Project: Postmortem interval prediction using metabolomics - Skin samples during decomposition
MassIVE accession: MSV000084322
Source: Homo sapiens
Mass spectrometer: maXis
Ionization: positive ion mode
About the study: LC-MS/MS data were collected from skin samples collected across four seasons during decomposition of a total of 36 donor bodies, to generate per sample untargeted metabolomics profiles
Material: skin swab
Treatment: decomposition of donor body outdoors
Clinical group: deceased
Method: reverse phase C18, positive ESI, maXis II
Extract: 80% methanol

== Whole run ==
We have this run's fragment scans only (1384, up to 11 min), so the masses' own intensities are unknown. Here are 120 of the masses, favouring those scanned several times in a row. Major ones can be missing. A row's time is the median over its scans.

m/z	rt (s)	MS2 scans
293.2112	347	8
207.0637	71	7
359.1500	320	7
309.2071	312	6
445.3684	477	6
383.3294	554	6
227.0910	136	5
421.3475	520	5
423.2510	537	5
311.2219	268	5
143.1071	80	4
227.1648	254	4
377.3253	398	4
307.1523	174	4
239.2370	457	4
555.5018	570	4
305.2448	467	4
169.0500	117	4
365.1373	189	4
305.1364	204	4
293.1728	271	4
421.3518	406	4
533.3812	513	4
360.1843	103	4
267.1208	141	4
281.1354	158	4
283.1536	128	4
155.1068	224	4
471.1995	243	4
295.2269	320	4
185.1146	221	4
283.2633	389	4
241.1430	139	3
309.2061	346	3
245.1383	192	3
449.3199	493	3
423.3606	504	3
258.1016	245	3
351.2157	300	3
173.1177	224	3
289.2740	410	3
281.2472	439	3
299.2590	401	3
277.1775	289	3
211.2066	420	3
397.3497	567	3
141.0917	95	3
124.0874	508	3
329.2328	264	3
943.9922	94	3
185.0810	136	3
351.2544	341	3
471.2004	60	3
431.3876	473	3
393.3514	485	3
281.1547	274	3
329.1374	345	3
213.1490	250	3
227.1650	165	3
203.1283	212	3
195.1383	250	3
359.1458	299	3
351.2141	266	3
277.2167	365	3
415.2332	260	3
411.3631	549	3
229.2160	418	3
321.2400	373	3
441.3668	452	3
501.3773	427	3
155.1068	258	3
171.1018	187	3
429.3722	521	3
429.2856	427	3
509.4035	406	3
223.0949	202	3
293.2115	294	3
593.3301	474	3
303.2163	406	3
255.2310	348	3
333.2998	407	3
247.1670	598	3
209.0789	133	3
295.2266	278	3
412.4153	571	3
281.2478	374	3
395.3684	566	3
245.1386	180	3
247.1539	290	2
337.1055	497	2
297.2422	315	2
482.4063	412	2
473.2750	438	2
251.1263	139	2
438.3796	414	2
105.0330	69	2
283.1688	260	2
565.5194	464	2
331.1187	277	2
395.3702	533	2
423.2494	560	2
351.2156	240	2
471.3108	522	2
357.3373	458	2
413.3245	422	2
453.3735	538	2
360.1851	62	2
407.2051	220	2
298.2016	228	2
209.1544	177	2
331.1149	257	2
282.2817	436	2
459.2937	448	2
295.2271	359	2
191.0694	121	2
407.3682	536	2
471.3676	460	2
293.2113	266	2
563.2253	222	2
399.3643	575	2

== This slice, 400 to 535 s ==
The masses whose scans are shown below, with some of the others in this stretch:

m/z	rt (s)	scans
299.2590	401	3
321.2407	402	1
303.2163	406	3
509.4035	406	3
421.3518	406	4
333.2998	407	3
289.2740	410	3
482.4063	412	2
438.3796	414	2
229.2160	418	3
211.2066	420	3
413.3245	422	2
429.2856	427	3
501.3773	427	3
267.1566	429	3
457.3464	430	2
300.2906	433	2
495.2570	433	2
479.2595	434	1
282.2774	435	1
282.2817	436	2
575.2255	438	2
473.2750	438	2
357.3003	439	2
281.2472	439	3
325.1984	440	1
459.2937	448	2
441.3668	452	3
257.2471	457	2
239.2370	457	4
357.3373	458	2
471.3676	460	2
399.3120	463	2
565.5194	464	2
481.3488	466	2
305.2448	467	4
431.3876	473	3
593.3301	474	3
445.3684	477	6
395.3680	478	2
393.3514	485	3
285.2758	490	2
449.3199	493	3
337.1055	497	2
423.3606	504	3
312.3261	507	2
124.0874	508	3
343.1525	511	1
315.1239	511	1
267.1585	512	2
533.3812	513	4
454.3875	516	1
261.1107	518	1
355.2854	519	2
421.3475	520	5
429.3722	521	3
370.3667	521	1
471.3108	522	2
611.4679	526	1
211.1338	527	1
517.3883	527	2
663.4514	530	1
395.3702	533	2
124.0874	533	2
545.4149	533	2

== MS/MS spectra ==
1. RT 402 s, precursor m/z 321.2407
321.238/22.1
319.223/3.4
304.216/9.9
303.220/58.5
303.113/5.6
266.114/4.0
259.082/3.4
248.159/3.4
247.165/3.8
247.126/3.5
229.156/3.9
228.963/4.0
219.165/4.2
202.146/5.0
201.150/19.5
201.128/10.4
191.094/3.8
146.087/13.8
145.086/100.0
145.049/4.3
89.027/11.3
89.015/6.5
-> Composition C18H34NaO3+; not identified further. Another ion of the same compound would help confirm this. Confidence 0.92.
Peak assignments: m/z 321.238 C18H34NaO3+ precursor | m/z 201.150 C11H21O3+ loss of C7H13Na | m/z 145.086 C7H13O3+ loss of C11H21Na

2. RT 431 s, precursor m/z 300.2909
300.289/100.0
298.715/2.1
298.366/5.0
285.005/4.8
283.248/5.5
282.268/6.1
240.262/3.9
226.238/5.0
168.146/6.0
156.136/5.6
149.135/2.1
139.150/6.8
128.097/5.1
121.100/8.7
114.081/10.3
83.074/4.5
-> Tentative composition C18H38NO2+. This scan alone may not settle the call.

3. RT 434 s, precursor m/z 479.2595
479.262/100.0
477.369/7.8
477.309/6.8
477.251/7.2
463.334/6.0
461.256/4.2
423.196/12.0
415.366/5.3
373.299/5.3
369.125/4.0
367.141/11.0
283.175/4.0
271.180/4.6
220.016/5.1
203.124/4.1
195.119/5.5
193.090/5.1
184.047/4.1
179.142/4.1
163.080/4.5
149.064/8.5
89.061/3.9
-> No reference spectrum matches. No formula scored well. Neutral losses: C4H8 to 423.196. Fragments with one fitting formula: 89.061 C4H9O2+. Often a marker: 89.061 (polyethylene glycol unit); isomers are possible.

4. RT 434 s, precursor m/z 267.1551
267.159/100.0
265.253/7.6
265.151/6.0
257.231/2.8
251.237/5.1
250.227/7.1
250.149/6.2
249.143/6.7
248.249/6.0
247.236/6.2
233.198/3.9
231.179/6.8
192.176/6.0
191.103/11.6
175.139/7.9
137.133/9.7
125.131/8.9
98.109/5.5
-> Tentative composition C15H23O4+. This scan alone may not settle the call.

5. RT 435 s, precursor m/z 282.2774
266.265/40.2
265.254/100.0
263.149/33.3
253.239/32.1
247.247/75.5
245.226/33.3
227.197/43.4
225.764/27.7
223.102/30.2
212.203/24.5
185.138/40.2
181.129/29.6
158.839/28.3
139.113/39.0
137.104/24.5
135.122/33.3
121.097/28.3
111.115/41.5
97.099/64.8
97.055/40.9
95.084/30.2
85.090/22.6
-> Tentatively the lipid FA 18:1 amide (C18H35NO, [M+H]+).

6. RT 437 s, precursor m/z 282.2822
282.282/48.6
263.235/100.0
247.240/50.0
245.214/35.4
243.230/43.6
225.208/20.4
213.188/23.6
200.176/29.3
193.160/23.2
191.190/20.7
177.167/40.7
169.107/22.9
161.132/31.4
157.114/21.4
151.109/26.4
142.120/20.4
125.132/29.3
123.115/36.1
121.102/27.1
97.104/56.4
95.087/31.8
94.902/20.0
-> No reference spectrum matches. No formula scored well. Fragments with one fitting formula: 125.132 C9H17+, 95.087 C7H11+.

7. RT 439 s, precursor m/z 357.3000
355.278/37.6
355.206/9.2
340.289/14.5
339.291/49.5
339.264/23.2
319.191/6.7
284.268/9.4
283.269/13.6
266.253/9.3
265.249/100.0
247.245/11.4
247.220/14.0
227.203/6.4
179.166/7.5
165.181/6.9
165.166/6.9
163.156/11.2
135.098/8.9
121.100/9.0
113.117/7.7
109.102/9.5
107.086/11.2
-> Composition C21H41O4+; not identified further. Much of the strong signal is not assigned to this ion.

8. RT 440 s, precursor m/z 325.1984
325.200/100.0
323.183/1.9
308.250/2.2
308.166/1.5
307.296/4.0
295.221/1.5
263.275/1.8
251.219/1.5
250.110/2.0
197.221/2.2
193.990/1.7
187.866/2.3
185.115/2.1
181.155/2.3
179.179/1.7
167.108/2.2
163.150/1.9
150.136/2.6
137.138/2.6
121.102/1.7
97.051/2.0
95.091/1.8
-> Composition C16H30NaO5+; not identified further. Another ion of the same compound would help confirm this.

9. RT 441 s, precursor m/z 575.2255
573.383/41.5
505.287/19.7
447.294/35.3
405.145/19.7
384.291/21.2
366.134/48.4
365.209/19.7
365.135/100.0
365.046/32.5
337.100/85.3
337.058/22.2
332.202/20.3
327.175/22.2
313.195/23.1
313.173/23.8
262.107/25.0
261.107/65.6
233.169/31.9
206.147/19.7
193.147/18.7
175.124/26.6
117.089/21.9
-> Ion C31H36NaO9+, likely [M+Na]+ of C31H36O9; structure open. This scan alone may not settle the call. Confidence 0.73.
Peak assignments: m/z 405.145 C28H21O3+ | m/z 337.058 C15H13O9+ | m/z 261.107 C13H18NaO4+ | m/z 117.089 C6H13O2+

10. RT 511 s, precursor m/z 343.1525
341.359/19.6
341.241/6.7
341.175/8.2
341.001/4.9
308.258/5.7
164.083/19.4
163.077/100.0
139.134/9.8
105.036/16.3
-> Likely Di(propylene glycol) dibenzoate, CC(COCC(C)OC(=O)c1ccccc1)OC(=O)c1ccccc1 (C20H22O5, [M+H]+). This scan alone may not settle the call. Confidence 0.76.
Structure candidates for C20H22O5 [M+H]+, most likely first: Di(propylene glycol) dibenzoate, CC(COCC(C)OC(=O)c1ccccc1)OC(=O)c1ccccc1 0.76 | 2-(2-benzoyloxypropoxy)propyl benzoate, CC(COC(=O)c1ccccc1)OCC(C)OC(=O)c1ccccc1 0.04 | 3-(3-benzoyloxypropoxy)propyl benzoate, O=C(OCCCOCCCOC(=O)c1ccccc1)c1ccccc1 0.03 | none of these 0.17
Peak assignments: m/z 163.077 C10H11O2+ loss of C10H12O3

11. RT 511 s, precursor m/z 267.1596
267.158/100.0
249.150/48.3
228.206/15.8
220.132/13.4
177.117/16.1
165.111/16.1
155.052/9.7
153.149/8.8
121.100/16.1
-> Composition C15H23O4+; not identified further. This scan alone may not settle the call. Confidence 0.98.
Structure candidates for C15H24O5 [M+H-H2O]+, most likely first: Dihydroartemisinin, CC1CCC2C(C)C(O)OC3OC4(C)CCC1C32OO4 0.20 | CC1CCC2C(C)(CO)OC3OC4(C)CCC1C32OO4 0.04 | none of these 0.76
Peak assignments: m/z 267.158 C15H23O4+ precursor | m/z 249.150 C15H21O3+ loss of H2O | m/z 165.111 C7H17O4+ loss of C8H6 | m/z 121.100 C9H13+ loss of C6H10O4

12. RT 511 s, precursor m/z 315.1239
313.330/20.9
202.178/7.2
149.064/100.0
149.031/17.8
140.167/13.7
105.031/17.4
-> Composition C18H19O5+; not identified further. This scan alone may not settle the call. Much of the strong signal is not assigned to this ion.

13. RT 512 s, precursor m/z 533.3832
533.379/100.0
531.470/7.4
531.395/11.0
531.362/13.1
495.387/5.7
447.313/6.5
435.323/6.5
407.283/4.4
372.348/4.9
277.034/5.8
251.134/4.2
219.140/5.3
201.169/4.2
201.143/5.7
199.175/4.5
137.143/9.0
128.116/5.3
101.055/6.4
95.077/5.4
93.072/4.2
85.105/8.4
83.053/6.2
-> Tentative composition C30H54NaO6+. Another ion of the same compound would help confirm this.

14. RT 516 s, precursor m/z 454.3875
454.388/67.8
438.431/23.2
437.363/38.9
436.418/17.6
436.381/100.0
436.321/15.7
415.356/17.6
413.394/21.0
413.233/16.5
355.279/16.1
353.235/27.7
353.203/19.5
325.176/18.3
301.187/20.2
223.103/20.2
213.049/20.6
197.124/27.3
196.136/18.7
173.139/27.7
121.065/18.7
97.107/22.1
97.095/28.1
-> Tentative composition C27H52NO4+. Much of the strong signal is not assigned to this ion.

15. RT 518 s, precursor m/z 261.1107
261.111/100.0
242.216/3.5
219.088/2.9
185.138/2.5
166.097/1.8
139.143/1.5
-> Tentative composition C13H18NaO4+. Another ion of the same compound would help confirm this.

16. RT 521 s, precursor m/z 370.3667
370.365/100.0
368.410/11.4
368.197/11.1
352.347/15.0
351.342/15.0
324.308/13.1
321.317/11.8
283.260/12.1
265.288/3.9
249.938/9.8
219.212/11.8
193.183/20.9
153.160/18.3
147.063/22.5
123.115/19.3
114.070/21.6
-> Tentative composition C23H48NO2+. This scan alone may not settle the call.

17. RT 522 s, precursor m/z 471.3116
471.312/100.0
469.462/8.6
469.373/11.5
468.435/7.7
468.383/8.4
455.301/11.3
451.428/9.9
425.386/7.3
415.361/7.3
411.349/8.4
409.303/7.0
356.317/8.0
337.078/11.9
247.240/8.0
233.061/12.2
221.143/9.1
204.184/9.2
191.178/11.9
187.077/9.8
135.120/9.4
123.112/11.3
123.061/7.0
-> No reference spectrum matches. No formula scored well.

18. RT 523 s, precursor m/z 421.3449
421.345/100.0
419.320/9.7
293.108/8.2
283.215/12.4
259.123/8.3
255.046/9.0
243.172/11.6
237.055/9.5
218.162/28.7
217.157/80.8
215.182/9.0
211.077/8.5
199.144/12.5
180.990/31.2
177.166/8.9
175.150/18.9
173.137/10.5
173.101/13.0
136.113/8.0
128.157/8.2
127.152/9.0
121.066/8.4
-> Tentative composition C30H45O+. This scan alone may not settle the call.

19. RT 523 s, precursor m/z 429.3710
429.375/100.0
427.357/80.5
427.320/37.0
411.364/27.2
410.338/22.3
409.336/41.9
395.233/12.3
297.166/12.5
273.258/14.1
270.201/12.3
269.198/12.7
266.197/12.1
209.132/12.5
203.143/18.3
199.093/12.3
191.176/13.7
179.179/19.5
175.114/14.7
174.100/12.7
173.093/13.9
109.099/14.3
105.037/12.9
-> Tentative composition C29H49O2+.

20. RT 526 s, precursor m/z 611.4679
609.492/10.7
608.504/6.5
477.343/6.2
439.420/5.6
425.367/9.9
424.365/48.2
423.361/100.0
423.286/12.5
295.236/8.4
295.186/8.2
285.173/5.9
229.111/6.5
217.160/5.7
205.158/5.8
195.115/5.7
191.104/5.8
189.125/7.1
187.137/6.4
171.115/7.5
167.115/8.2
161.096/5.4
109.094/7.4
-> Ion C39H63O5+, likely [M+H]+ of C39H62O5; structure open. Confidence 0.81. Class: Prenol lipids. This scan alone may not settle the call.
Peak assignments: m/z 423.361 C30H47O+ loss of C9H16O4 | m/z 423.286 C28H39O3+ loss of C11H24O2 | m/z 285.173 C15H25O5+ | m/z 217.160 C15H21O+ | m/z 205.158 C14H21O+ | m/z 195.115 C15H15+ | m/z 161.096 C11H13O+

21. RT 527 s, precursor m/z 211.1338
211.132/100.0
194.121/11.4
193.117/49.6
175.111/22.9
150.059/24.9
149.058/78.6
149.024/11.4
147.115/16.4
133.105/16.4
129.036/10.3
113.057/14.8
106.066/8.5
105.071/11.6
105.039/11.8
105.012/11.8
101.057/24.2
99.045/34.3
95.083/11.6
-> Composition C12H19O3+; not identified further. This scan alone may not settle the call. Much of the strong signal is not assigned to this ion.

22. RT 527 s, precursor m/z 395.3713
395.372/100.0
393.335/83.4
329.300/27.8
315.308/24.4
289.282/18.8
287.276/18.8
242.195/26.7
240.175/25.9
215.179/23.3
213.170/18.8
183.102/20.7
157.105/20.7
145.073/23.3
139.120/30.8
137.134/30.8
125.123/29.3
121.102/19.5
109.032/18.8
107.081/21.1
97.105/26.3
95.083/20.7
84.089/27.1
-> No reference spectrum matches. No formula scored well. Fragments with one fitting formula: 137.134 C10H17+, 121.102 C9H13+.

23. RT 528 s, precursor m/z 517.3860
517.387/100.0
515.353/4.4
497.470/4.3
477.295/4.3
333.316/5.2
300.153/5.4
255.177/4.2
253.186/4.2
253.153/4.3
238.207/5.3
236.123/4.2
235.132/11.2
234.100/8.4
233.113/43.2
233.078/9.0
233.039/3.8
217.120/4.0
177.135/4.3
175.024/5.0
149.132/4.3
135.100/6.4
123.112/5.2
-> Ion C30H54NaO5+, likely [M+Na]+ of C30H54O5; structure open. This scan alone may not settle the call. Confidence 0.82.
Peak assignments: m/z 517.387 C30H54NaO5+ precursor | m/z 233.113 C12H18NaO3+ | m/z 233.078 C11H14NaO4+ | m/z 217.120 C12H18NaO2+ | m/z 149.132 C11H17+ | m/z 135.100 C6H15O3+

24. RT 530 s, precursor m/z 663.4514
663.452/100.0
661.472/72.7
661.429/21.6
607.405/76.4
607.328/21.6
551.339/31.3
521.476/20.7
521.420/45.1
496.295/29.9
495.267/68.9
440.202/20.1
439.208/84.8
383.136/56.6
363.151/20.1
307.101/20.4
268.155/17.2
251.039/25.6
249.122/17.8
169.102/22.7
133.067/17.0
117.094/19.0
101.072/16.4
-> Composition C42H64O4P+; not identified further. This scan alone may not settle the call.

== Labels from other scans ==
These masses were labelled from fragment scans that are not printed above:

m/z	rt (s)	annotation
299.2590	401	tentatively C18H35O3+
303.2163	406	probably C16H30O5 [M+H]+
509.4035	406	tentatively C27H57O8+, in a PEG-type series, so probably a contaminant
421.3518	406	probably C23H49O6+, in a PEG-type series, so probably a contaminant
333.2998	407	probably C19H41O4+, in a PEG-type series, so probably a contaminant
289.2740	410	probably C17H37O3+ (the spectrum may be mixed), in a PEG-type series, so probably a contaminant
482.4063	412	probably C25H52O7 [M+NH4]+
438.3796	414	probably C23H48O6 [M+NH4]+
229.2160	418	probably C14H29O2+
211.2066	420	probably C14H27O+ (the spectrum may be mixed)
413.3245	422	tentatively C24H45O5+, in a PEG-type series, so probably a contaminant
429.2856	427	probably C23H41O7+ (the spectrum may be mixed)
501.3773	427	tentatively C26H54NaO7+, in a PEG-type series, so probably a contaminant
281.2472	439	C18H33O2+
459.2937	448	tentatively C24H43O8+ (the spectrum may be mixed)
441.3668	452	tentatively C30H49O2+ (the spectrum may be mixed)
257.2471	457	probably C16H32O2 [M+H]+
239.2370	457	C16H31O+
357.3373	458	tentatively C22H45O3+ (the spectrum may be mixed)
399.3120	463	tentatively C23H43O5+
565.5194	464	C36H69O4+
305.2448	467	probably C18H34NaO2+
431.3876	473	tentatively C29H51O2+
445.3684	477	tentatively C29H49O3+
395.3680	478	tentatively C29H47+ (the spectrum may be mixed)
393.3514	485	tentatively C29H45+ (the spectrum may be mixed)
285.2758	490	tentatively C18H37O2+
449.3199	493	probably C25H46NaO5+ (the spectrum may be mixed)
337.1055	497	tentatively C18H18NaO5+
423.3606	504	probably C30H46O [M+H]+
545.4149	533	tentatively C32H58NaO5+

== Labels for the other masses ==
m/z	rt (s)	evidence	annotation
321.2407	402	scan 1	probably C18H34NaO3+
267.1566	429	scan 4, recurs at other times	tentatively C15H23O4+ (perhaps background, or a peak's tail)
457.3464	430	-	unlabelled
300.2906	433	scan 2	tentatively C18H38NO2+
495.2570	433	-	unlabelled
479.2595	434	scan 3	unlabelled
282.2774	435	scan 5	tentatively FA 18:1 amide, C18H35NO [M+H]+, usually a lab contaminant
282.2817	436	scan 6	unlabelled
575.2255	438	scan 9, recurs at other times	probably C31H36O9 [M+Na]+ (perhaps background, or a peak's tail)
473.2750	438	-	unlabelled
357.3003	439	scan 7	probably C21H41O4+ (the spectrum may be mixed)
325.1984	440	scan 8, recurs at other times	probably C16H30NaO5+ (perhaps background, or a peak's tail)
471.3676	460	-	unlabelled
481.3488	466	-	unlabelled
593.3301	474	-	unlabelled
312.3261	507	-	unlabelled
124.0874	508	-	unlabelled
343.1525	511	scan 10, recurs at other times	likely Di(propylene glycol) dibenzoate, C20H22O5 [M+H]+, usually a lab contaminant (perhaps background, or a peak's tail)
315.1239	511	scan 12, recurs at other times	probably C18H19O5+ (the spectrum may be mixed) (perhaps background, or a peak's tail)
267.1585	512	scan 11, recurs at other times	probably C15H23O4+ (perhaps background, or a peak's tail)
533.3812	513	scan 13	tentatively C30H54NaO6+
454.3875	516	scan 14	tentatively C27H52NO4+ (the spectrum may be mixed)
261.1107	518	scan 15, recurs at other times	tentatively C13H18NaO4+ (perhaps background, or a peak's tail)
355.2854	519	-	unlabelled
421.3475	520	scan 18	tentatively C30H45O+
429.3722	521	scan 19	tentatively C29H49O2+
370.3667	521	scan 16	tentatively C23H48NO2+
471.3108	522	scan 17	unlabelled
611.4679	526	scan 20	probably C39H62O5 [M+H]+
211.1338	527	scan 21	probably C12H19O3+ (the spectrum may be mixed)
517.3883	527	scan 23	probably C30H54O5 [M+Na]+
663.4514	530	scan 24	probably C42H64O4P+
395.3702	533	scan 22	unlabelled
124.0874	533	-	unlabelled